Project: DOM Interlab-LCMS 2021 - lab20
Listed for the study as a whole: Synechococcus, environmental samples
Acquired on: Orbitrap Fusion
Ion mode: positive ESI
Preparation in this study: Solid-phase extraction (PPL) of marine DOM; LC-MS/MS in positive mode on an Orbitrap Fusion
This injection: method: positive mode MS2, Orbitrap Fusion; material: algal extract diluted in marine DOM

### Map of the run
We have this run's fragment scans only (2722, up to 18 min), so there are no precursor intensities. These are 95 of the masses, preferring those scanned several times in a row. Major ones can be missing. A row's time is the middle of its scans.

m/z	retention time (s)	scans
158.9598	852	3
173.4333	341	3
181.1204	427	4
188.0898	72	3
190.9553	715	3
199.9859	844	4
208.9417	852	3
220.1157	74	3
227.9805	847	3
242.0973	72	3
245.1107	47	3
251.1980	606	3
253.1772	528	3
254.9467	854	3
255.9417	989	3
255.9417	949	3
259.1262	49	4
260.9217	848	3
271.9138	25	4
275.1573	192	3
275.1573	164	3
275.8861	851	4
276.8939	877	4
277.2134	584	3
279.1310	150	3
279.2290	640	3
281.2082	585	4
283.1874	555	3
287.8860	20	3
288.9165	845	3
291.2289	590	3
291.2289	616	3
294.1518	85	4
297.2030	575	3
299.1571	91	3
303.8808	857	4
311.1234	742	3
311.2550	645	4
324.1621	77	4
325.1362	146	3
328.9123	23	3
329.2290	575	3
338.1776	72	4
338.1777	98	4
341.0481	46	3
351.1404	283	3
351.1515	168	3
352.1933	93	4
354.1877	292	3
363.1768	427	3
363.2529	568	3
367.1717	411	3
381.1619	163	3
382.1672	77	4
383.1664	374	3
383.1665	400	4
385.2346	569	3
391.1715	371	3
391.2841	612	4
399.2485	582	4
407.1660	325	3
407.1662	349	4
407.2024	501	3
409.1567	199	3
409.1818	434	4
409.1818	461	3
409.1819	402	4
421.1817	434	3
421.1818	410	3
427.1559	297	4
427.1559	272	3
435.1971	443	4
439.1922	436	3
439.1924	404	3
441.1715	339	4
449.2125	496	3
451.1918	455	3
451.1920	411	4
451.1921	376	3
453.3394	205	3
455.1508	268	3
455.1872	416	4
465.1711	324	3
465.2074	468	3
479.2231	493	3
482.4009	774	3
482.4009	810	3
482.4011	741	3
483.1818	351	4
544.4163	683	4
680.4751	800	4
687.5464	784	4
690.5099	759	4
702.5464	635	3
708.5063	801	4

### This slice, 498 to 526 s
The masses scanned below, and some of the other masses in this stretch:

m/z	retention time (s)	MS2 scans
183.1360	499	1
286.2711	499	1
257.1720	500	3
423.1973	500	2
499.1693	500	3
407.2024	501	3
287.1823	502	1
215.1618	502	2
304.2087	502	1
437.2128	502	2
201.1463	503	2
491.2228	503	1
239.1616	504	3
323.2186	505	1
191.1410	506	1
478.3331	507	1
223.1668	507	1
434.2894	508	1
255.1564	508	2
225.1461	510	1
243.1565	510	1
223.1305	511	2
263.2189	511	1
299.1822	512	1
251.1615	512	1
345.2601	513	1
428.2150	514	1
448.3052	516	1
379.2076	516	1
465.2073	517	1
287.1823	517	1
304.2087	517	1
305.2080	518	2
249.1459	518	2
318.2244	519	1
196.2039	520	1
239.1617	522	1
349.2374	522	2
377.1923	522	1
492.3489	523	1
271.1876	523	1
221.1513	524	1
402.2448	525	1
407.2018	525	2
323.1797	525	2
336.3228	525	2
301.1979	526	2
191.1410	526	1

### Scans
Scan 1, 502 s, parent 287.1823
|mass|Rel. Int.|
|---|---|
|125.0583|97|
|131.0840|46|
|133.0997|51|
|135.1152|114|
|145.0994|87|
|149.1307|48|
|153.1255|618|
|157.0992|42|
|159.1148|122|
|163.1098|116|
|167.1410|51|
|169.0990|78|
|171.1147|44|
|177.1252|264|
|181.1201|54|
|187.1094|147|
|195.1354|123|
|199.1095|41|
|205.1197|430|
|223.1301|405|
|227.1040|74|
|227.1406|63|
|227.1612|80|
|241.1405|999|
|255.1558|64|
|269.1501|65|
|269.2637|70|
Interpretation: C15H27O5+; most likely C15H26O5 as [M+H]+. No structure assigned.
Annotated peaks: 125.0583 C7H9O2+ | 131.0840 C10H11+ | 133.0997 C10H13+ | 135.1152 C10H15+ | 145.0994 C11H13+ | 149.1307 C11H17+ | 153.1255 C10H17O+ | 157.0992 C12H13+ | 159.1148 C12H15+ | 167.1410 C11H19O+ | 169.0990 C13H13+ | 171.1147 C13H15+ | 177.1252 C12H17O+ | 181.1201 C11H17O2+ | 187.1094 C13H15O+ | 195.1354 C12H19O2+ (loss of C3H8O3) | 199.1095 C14H15O+ | 205.1197 C13H17O2+ | 223.1301 C13H19O3+ | 227.1612 C13H23O3+ (loss of C2H4O2) | 241.1405 C13H21O4+ (loss of C2H6O) | 255.1558 C14H23O4+ (loss of CH4O)

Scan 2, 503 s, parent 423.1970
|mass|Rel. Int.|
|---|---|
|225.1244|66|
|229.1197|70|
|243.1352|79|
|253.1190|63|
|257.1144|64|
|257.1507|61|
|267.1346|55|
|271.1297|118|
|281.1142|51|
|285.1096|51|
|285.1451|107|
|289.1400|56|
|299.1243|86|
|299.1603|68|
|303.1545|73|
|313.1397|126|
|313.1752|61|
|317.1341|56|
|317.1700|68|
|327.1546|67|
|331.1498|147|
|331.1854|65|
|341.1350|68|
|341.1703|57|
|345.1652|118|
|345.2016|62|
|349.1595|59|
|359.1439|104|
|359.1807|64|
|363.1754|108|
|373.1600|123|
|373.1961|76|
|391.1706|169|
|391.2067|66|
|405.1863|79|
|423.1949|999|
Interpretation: C22H31O8+; most likely C22H30O8 as [M+H]+. No structure assigned.
Annotated peaks: 225.1244 C16H17O+ | 229.1197 C15H17O2+ | 243.1352 C16H19O2+ | 257.1144 C16H17O3+ | 257.1507 C17H21O2+ | 271.1297 C17H19O3+ | 285.1451 C18H21O3+ | 289.1400 C17H21O4+ | 299.1603 C19H23O3+ | 303.1545 C18H23O4+ | 313.1397 C19H21O4+ | 313.1752 C20H25O3+ | 317.1341 C18H21O5+ | 317.1700 C19H25O4+ | 327.1546 C20H23O4+ | 331.1498 C19H23O5+ (loss of C3H8O3) | 341.1350 C20H21O5+ | 341.1703 C21H25O4+ | 345.1652 C20H25O5+ (loss of C2H6O3) | 345.2016 C21H29O4+ (loss of CH2O4) | 349.1595 C19H25O6+ (loss of C3H6O2) | 359.1439 C20H23O6+ | 359.1807 C21H27O5+ (loss of CH2O2 + H2O) | 363.1754 C20H27O6+ (loss of C2H4O2) | 373.1600 C21H25O6+ | 391.1706 C21H27O7+ (loss of CH4O) | 405.1863 C22H29O7+ (loss of H2O) | 423.1949 C22H31O8+ precursor

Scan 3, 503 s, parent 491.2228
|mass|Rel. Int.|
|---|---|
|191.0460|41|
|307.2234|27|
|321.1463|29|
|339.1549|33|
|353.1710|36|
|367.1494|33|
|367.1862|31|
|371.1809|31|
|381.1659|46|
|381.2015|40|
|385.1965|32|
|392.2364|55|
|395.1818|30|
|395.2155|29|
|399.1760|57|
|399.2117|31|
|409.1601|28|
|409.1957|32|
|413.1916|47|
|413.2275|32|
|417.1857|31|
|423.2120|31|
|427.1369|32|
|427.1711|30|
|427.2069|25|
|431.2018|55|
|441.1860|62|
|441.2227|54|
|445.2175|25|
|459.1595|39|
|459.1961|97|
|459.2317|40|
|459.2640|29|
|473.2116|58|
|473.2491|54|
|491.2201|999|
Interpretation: C26H35O9+; most likely C26H34O9 as [M+H]+. No structure assigned.
Annotated peaks: 307.2234 C19H31O3+ | 339.1549 C21H23O4+ | 353.1710 C22H25O4+ | 367.1862 C23H27O4+ | 371.1809 C22H27O5+ | 381.1659 C23H25O5+ | 381.2015 C24H29O4+ | 385.1965 C23H29O5+ | 395.1818 C24H27O5+ | 399.1760 C23H27O6+ (loss of C3H8O3) | 399.2117 C24H31O5+ (loss of C2H4O4) | 409.1601 C24H25O6+ | 409.1957 C25H29O5+ | 413.1916 C24H29O6+ (loss of C2H6O3) | 413.2275 C25H33O5+ (loss of CH2O4) | 417.1857 C23H29O7+ (loss of C3H6O2) | 427.1711 C24H27O7+ | 427.2069 C25H31O6+ (loss of CH2O2 + H2O) | 431.2018 C24H31O7+ (loss of C2H4O2) | 441.1860 C25H29O7+ | 445.2175 C25H33O7+ (loss of CH2O2) | 459.1961 C25H31O8+ (loss of CH4O) | 473.2116 C26H33O8+ (loss of H2O) | 491.2201 C26H35O9+ precursor

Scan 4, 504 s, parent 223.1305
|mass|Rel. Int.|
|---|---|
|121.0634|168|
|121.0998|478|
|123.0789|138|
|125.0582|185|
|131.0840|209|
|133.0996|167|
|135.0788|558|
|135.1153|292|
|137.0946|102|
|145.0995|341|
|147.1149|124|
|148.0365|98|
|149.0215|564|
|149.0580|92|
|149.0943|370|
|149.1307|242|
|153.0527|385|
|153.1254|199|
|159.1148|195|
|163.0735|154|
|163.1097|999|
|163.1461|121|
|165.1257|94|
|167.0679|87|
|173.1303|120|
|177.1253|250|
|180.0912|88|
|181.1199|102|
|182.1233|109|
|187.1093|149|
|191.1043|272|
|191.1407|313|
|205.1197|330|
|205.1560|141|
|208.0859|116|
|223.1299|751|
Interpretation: The ion is C13H19O3+.
Annotated peaks: 121.0634 C8H9O+ | 121.0998 C9H13+ | 123.0789 C8H11O+ | 125.0582 C7H9O2+ (loss of C6H10O) | 131.0840 C10H11+ (loss of C3H8O3) | 133.0996 C10H13+ (loss of C3H6O3) | 135.0788 C9H11O+ (loss of C4H8O2) | 135.1153 C10H15+ (loss of C3H4O3) | 137.0946 C9H13O+ (loss of C4H6O2) | 145.0995 C11H13+ (loss of C2H6O3) | 147.1149 C11H15+ (loss of C2H4O3) | 149.0580 C9H9O2+ (loss of C4H10O) | 149.0943 C10H13O+ (loss of C3H6O2) | 149.1307 C11H17+ (loss of C2H2O3) | 153.0527 C8H9O3+ (loss of C5H10) | 153.1254 C10H17O+ (loss of C3H2O2) | 159.1148 C12H15+ (loss of CH2O2 + H2O) | 163.0735 C10H11O2+ (loss of C3H8O) | 163.1097 C11H15O+ (loss of C2H4O2) | 165.1257 C11H17O+ (loss of C2H2O2) | 167.0679 C9H11O3+ (loss of C4H8) | 177.1253 C12H17O+ (loss of CH2O2) | 181.1199 C11H17O2+ (loss of C2H2O) | 187.1093 C13H15O+ (loss of 2 H2O) | 191.1043 C12H15O2+ (loss of CH4O) | 205.1197 C13H17O2+ (loss of H2O) | 223.1299 C13H19O3+ precursor

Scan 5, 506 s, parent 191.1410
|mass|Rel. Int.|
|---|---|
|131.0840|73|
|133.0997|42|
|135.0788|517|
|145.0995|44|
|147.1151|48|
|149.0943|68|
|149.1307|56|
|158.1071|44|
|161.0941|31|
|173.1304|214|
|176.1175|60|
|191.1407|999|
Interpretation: The ion is C13H19O+.
Annotated peaks: 131.0840 C10H11+ (loss of C3H8O) | 133.0997 C10H13+ (loss of C3H6O) | 135.0788 C9H11O+ (loss of C4H8) | 145.0995 C11H13+ (loss of C2H6O) | 147.1151 C11H15+ (loss of C2H4O) | 149.0943 C10H13O+ (loss of C3H6) | 149.1307 C11H17+ (loss of C2H2O) | 161.0941 C11H13O+ (loss of C2H6) | 173.1304 C13H17+ (loss of H2O) | 176.1175 C12H16O+• | 191.1407 C13H19O+ precursor

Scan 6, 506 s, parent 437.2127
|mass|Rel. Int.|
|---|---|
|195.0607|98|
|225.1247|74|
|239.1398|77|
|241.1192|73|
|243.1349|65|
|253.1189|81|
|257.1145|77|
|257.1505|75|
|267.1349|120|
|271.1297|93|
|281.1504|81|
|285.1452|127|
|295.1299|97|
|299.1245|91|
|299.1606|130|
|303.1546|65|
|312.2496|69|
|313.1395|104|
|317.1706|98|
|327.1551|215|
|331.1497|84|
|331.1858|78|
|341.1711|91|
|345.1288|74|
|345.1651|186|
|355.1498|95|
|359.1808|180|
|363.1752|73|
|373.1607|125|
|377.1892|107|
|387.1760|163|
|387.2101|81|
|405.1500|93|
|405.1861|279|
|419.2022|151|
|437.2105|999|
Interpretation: The ion is C23H33O8+.
Annotated peaks: 225.1247 C16H17O+ | 239.1398 C17H19O+ | 241.1192 C16H17O2+ | 243.1349 C16H19O2+ | 257.1145 C16H17O3+ | 257.1505 C17H21O2+ | 271.1297 C17H19O3+ | 285.1452 C18H21O3+ | 299.1606 C19H23O3+ | 303.1546 C18H23O4+ | 317.1706 C19H25O4+ | 327.1551 C20H23O4+ | 331.1497 C19H23O5+ | 331.1858 C20H27O4+ | 341.1711 C21H25O4+ | 345.1651 C20H25O5+ (loss of C3H8O3) | 355.1498 C21H23O5+ | 359.1808 C21H27O5+ (loss of C2H6O3) | 363.1752 C20H27O6+ (loss of C3H6O2) | 373.1607 C21H25O6+ | 387.1760 C22H27O6+ | 405.1861 C22H29O7+ (loss of CH4O) | 419.2022 C23H31O7+ (loss of H2O) | 437.2105 C23H33O8+ precursor

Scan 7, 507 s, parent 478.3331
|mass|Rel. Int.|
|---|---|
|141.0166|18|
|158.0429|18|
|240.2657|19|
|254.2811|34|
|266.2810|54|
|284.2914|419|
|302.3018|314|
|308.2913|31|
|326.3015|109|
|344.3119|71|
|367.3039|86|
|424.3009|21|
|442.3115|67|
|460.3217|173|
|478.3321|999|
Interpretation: The ion is C24H48NO8+.
Annotated peaks: 141.0166 C6H5O4+ | 158.0429 C6H8NO4+ | 240.2657 C16H34N+ | 254.2811 C17H36N+ | 266.2810 C18H36N+ | 284.2914 C18H38NO+ | 302.3018 C18H40NO2+ | 308.2913 C20H38NO+ | 326.3015 C20H40NO2+ | 344.3119 C20H42NO3+ | 424.3009 C24H42NO5+ (loss of 3 H2O) | 442.3115 C24H44NO6+ (loss of 2 H2O) | 460.3217 C24H46NO7+ (loss of H2O) | 478.3321 C24H48NO8+ precursor

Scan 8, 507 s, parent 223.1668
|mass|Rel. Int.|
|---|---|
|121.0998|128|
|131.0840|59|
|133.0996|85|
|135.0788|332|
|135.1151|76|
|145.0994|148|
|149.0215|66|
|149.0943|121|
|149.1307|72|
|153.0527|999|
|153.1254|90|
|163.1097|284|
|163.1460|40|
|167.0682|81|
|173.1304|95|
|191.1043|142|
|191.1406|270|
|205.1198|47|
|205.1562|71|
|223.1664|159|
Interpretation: The ion is C14H23O2+.
Annotated peaks: 121.0998 C9H13+ | 133.0996 C10H13+ (loss of C4H10O2) | 135.0788 C9H11O+ (loss of C5H12O) | 135.1151 C10H15+ (loss of C4H8O2) | 145.0994 C11H13+ | 149.0943 C10H13O+ (loss of C4H10O) | 149.1307 C11H17+ (loss of C3H6O2) | 153.1254 C10H17O+ (loss of C4H6O) | 163.1097 C11H15O+ (loss of C3H8O) | 163.1460 C12H19+ (loss of C2H4O2) | 173.1304 C13H17+ | 191.1406 C13H19O+ (loss of CH4O) | 205.1562 C14H21O+ (loss of H2O) | 223.1664 C14H23O2+ precursor

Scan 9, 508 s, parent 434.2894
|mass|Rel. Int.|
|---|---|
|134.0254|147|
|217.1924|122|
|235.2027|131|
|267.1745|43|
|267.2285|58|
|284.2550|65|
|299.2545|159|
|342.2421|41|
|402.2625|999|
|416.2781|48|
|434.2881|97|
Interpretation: Tentative composition C22H44NO5S+.
Annotated peaks: 134.0254 C4H8NO2S+ | 217.1924 C16H25+ | 235.2027 C16H27O+ | 267.2285 C17H31O2+ | 284.2550 C17H34NO2+ | 299.2545 C18H35O3+ | 342.2421 C19H36NO2S+ (loss of C3H8O3) | 402.2625 C21H40NO4S+ (loss of CH4O) | 416.2781 C22H42NO4S+ (loss of H2O) | 434.2881 C22H44NO5S+ precursor

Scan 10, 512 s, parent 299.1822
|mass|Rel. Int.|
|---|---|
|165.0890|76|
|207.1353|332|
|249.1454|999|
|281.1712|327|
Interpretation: The ion is C16H27O5+.
Annotated peaks: 165.0890 C10H13O2+ | 207.1353 C13H19O2+ (loss of C3H8O3) | 249.1454 C15H21O3+ | 281.1712 C16H25O4+ (loss of H2O)

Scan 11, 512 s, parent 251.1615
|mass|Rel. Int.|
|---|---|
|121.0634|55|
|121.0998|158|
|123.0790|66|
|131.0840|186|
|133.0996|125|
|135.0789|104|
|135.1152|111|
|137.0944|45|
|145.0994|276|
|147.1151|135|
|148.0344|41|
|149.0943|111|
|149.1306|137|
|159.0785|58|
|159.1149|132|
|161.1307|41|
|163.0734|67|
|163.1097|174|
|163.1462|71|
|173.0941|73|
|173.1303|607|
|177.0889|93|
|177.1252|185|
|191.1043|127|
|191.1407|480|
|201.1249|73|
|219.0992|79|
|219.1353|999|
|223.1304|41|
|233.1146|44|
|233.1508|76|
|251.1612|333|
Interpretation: The ion is C15H23O3+.
Annotated peaks: 121.0634 C8H9O+ | 121.0998 C9H13+ | 123.0790 C8H11O+ | 131.0840 C10H11+ | 133.0996 C10H13+ | 135.0789 C9H11O+ | 135.1152 C10H15+ | 137.0944 C9H13O+ | 145.0994 C11H13+ | 147.1151 C11H15+ | 149.0943 C10H13O+ | 149.1306 C11H17+ | 159.1149 C12H15+ (loss of C3H8O3) | 161.1307 C12H17+ (loss of C3H6O3) | 163.0734 C10H11O2+ (loss of C5H12O) | 163.1097 C11H15O+ (loss of C4H8O2) | 163.1462 C12H19+ (loss of C3H4O3) | 173.0941 C12H13O+ | 173.1303 C13H17+ (loss of C2H6O3) | 177.0889 C11H13O2+ (loss of C4H10O) | 177.1252 C12H17O+ (loss of C3H6O2) | 191.1043 C12H15O2+ (loss of C3H8O) | 191.1407 C13H19O+ (loss of C2H4O2) | 201.1249 C14H17O+ | 219.1353 C14H19O2+ (loss of CH4O) | 223.1304 C13H19O3+ (loss of C2H4) | 233.1508 C15H21O2+ (loss of H2O) | 251.1612 C15H23O3+ precursor

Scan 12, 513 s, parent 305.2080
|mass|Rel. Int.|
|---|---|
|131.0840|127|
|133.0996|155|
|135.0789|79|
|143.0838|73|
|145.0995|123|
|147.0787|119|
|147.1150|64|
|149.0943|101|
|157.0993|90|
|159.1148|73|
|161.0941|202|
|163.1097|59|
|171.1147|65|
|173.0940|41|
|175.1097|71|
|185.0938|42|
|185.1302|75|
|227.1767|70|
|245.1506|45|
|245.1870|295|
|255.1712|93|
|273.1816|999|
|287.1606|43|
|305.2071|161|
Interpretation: The ion is C19H29O3+.
Annotated peaks: 131.0840 C10H11+ | 133.0996 C10H13+ | 135.0789 C9H11O+ | 143.0838 C11H11+ | 145.0995 C11H13+ | 147.0787 C10H11O+ | 147.1150 C11H15+ | 149.0943 C10H13O+ | 157.0993 C12H13+ | 159.1148 C12H15+ | 161.0941 C11H13O+ | 163.1097 C11H15O+ | 171.1147 C13H15+ | 173.0940 C12H13O+ | 175.1097 C12H15O+ | 185.1302 C14H17+ | 227.1767 C17H23+ (loss of C2H6O3) | 245.1506 C16H21O2+ (loss of C3H8O) | 245.1870 C17H25O+ (loss of C2H4O2) | 255.1712 C18H23O+ | 273.1816 C18H25O2+ (loss of CH4O) | 305.2071 C19H29O3+ precursor

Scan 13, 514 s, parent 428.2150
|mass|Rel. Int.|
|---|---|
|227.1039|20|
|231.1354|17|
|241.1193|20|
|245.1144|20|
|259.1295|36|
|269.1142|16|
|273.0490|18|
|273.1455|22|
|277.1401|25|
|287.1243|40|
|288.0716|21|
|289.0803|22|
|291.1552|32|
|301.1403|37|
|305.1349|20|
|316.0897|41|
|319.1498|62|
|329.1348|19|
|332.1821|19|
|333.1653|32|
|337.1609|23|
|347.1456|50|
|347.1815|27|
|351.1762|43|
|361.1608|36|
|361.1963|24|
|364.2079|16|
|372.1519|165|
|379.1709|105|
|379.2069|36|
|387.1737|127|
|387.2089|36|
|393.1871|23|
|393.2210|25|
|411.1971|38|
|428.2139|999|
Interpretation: Neutral losses: C4H8 to 372.1519.

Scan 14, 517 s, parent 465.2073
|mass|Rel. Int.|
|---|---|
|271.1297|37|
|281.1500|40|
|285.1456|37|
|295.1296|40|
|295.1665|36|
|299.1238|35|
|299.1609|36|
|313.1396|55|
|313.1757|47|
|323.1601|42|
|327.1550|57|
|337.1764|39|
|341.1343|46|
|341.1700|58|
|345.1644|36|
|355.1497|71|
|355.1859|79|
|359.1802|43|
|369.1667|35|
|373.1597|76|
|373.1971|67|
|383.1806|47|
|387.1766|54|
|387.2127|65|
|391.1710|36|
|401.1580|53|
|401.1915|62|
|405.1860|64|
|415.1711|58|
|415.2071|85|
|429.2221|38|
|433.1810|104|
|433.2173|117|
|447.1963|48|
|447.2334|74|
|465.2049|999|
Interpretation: C24H33O9+; most likely C24H32O9 as [M+H]+. No structure assigned.
Annotated peaks: 271.1297 C17H19O3+ | 281.1500 C19H21O2+ | 285.1456 C18H21O3+ | 295.1665 C20H23O2+ | 299.1238 C18H19O4+ | 299.1609 C19H23O3+ | 313.1396 C19H21O4+ | 313.1757 C20H25O3+ | 323.1601 C21H23O3+ | 327.1550 C20H23O4+ | 337.1764 C22H25O3+ | 341.1700 C21H25O4+ | 355.1497 C21H23O5+ | 355.1859 C22H27O4+ | 359.1802 C21H27O5+ | 373.1597 C21H25O6+ (loss of C3H8O3) | 373.1971 C22H29O5+ (loss of C2H4O4) | 383.1806 C23H27O5+ | 387.1766 C22H27O6+ (loss of C2H6O3) | 387.2127 C23H31O5+ (loss of CH2O4) | 391.1710 C21H27O7+ (loss of C3H6O2) | 401.1915 C23H29O6+ (loss of CH2O2 + H2O) | 405.1860 C22H29O7+ (loss of C2H4O2) | 415.1711 C23H27O7+ | 433.1810 C23H29O8+ (loss of CH4O) | 447.1963 C24H31O8+ (loss of H2O) | 465.2049 C24H33O9+ precursor

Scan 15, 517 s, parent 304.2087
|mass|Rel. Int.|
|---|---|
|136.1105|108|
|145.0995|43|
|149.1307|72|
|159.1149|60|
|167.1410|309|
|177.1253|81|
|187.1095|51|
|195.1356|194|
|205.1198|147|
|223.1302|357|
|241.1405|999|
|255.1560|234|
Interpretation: C15H30NO5+; most likely C15H26O5 as [M+NH4]+. No structure assigned.
Annotated peaks: 145.0995 C11H13+ | 149.1307 C11H17+ | 159.1149 C12H15+ | 167.1410 C11H19O+ | 177.1253 C12H17O+ | 187.1095 C13H15O+ | 195.1356 C12H19O2+ | 205.1198 C13H17O2+ | 223.1302 C13H19O3+ | 241.1405 C13H21O4+ | 255.1560 C14H23O4+

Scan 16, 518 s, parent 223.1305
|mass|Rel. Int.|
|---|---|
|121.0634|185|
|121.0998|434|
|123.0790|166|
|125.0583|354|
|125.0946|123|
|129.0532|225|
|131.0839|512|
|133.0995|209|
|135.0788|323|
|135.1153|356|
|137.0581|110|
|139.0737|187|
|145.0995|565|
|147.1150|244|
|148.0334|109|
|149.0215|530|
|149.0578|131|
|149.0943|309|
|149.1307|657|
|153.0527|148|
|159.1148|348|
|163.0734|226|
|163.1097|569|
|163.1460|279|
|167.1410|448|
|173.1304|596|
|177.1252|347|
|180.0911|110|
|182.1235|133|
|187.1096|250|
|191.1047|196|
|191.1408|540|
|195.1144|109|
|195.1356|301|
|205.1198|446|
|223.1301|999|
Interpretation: The ion is C13H19O3+. May be an in-source fragment.
Annotated peaks: 121.0634 C8H9O+ | 121.0998 C9H13+ | 123.0790 C8H11O+ | 125.0583 C7H9O2+ (loss of C6H10O) | 125.0946 C8H13O+ (loss of C5H6O2) | 129.0532 C6H9O3+ (loss of C7H10) | 131.0839 C10H11+ (loss of C3H8O3) | 133.0995 C10H13+ (loss of C3H6O3) | 135.0788 C9H11O+ (loss of C4H8O2) | 135.1153 C10H15+ (loss of C3H4O3) | 137.0581 C8H9O2+ (loss of C5H10O) | 139.0737 C8H11O2+ (loss of C5H8O) | 145.0995 C11H13+ (loss of C2H6O3) | 147.1150 C11H15+ (loss of C2H4O3) | 149.0578 C9H9O2+ (loss of C4H10O) | 149.0943 C10H13O+ (loss of C3H6O2) | 149.1307 C11H17+ (loss of C2H2O3) | 153.0527 C8H9O3+ (loss of C5H10) | 159.1148 C12H15+ (loss of CH2O2 + H2O) | 163.0734 C10H11O2+ (loss of C3H8O) | 163.1097 C11H15O+ (loss of C2H4O2) | 167.1410 C11H19O+ (loss of C2O2) | 177.1252 C12H17O+ (loss of CH2O2) | 187.1096 C13H15O+ (loss of 2 H2O) | 191.1047 C12H15O2+ (loss of CH4O) | 195.1356 C12H19O2+ (loss of CO) | 205.1198 C13H17O2+ (loss of H2O) | 223.1301 C13H19O3+ precursor

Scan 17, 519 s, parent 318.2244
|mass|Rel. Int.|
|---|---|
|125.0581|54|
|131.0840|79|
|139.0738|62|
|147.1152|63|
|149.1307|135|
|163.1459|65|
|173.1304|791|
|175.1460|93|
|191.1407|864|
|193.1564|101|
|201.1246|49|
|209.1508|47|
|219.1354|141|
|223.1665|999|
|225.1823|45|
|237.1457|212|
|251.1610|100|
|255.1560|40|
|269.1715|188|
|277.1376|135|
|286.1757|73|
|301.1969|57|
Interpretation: The ion is C16H32NO5+.
Annotated peaks: 125.0581 C7H9O2+ | 131.0840 C10H11+ | 139.0738 C8H11O2+ | 147.1152 C11H15+ | 149.1307 C11H17+ | 163.1459 C12H19+ | 173.1304 C13H17+ | 175.1460 C13H19+ | 191.1407 C13H19O+ | 193.1564 C13H21O+ | 201.1246 C14H17O+ | 209.1508 C13H21O2+ | 219.1354 C14H19O2+ | 223.1665 C14H23O2+ | 225.1823 C14H25O2+ (loss of C2H7NO3) | 237.1457 C14H21O3+ | 251.1610 C15H23O3+ | 255.1560 C14H23O4+ | 269.1715 C15H25O4+ | 301.1969 C16H29O5+ (loss of NH3)

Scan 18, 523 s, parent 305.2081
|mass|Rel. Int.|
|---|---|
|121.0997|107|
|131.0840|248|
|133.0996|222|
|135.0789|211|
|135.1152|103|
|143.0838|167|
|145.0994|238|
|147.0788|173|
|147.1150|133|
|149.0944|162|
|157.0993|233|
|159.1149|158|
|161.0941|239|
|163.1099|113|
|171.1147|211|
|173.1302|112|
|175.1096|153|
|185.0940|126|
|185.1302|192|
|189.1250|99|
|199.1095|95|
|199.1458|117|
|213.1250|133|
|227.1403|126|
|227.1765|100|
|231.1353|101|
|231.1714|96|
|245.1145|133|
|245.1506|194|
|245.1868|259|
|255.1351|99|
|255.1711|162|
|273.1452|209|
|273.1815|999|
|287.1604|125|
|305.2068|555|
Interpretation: The ion is C19H29O3+.
Annotated peaks: 121.0997 C9H13+ | 131.0840 C10H11+ | 133.0996 C10H13+ | 135.0789 C9H11O+ | 135.1152 C10H15+ | 143.0838 C11H11+ | 145.0994 C11H13+ | 147.0788 C10H11O+ | 147.1150 C11H15+ | 149.0944 C10H13O+ | 157.0993 C12H13+ | 159.1149 C12H15+ | 161.0941 C11H13O+ | 163.1099 C11H15O+ | 171.1147 C13H15+ | 173.1302 C13H17+ | 175.1096 C12H15O+ | 185.1302 C14H17+ | 189.1250 C13H17O+ | 199.1458 C15H19+ | 227.1403 C16H19O+ | 227.1765 C17H23+ (loss of C2H6O3) | 231.1353 C15H19O2+ (loss of C4H10O) | 231.1714 C16H23O+ (loss of C3H6O2) | 245.1506 C16H21O2+ (loss of C3H8O) | 245.1868 C17H25O+ (loss of C2H4O2) | 255.1711 C18H23O+ | 273.1815 C18H25O2+ (loss of CH4O) | 305.2068 C19H29O3+ precursor

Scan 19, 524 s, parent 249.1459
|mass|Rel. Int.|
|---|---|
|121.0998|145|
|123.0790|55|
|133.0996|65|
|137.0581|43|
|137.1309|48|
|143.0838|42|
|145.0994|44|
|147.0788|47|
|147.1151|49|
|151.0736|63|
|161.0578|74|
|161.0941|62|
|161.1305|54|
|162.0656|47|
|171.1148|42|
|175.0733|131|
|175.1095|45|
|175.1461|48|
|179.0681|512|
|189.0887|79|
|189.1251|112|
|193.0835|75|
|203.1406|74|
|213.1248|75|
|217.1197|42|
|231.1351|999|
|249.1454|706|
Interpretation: The ion is C15H21O3+.
Annotated peaks: 121.0998 C9H13+ | 123.0790 C8H11O+ | 133.0996 C10H13+ | 137.0581 C8H9O2+ | 137.1309 C10H17+ | 143.0838 C11H11+ | 145.0994 C11H13+ | 147.0788 C10H11O+ | 147.1151 C11H15+ | 151.0736 C9H11O2+ (loss of C6H10O) | 161.0578 C10H9O2+ (loss of C5H12O) | 161.0941 C11H13O+ (loss of C4H8O2) | 161.1305 C12H17+ (loss of C3H4O3) | 171.1148 C13H15+ (loss of C2H6O3) | 175.0733 C11H11O2+ (loss of C4H10O) | 175.1095 C12H15O+ (loss of C3H6O2) | 175.1461 C13H19+ (loss of C2H2O3) | 179.0681 C10H11O3+ (loss of C5H10) | 189.0887 C12H13O2+ (loss of C3H8O) | 189.1251 C13H17O+ (loss of C2H4O2) | 193.0835 C11H13O3+ (loss of C4H8) | 203.1406 C14H19O+ (loss of CH2O2) | 213.1248 C15H17O+ (loss of 2 H2O) | 217.1197 C14H17O2+ (loss of CH4O) | 231.1351 C15H19O2+ (loss of H2O) | 249.1454 C15H21O3+ precursor

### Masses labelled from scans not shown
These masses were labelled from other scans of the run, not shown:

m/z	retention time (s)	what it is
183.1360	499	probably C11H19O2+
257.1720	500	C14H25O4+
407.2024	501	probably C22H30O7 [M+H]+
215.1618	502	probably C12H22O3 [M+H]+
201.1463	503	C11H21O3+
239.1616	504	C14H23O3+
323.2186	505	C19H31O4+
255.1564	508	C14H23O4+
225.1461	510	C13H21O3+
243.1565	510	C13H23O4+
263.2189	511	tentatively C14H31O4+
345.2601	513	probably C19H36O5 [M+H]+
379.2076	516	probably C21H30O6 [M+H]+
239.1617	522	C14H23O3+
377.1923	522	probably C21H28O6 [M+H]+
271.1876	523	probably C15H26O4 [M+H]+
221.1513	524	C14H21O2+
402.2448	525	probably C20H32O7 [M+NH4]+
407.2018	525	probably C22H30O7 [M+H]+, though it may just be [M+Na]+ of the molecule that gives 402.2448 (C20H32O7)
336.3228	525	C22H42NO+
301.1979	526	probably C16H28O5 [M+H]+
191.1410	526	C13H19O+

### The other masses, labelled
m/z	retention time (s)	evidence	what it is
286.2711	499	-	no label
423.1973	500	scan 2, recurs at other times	probably C22H30O8 [M+H]+ (perhaps background, or a peak's tail)
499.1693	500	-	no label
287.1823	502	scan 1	probably C15H26O5 [M+H]+
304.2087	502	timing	probably [M+NH4]+ of the molecule that gives 287.1823 (C15H26O5)
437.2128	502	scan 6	C23H33O8+
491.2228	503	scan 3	probably C26H34O9 [M+H]+
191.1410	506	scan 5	C13H19O+
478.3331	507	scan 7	C24H48NO8+
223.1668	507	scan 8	C14H23O2+
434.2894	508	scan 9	tentatively C22H44NO5S+
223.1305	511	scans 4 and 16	C13H19O3+
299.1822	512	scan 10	C16H27O5+
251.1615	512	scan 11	C15H23O3+
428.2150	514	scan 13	no label
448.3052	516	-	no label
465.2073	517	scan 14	probably C24H32O9 [M+H]+
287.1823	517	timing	probably [M+H]+ of the molecule that gives 304.2087 (C15H26O5)
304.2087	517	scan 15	probably C15H26O5 [M+NH4]+
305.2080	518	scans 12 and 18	C19H29O3+
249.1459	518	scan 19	C15H21O3+
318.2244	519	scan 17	C16H32NO5+
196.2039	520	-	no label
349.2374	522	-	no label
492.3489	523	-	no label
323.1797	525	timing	probably [M+Na]+ of the molecule that gives 301.1979 (C16H28O5)

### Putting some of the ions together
- At 502 s, 2 masses probably come from one molecule, C15H26O5: 287.1823 [M+H]+ and 304.2087 [M+NH4]+.
- At 517 s, 2 masses probably come from one molecule, C15H26O5: 304.2087 [M+NH4]+ and 287.1823 [M+H]+.
- At 526 s, 2 masses probably come from one molecule, C16H28O5: 301.1979 [M+H]+ and 323.1797 [M+Na]+.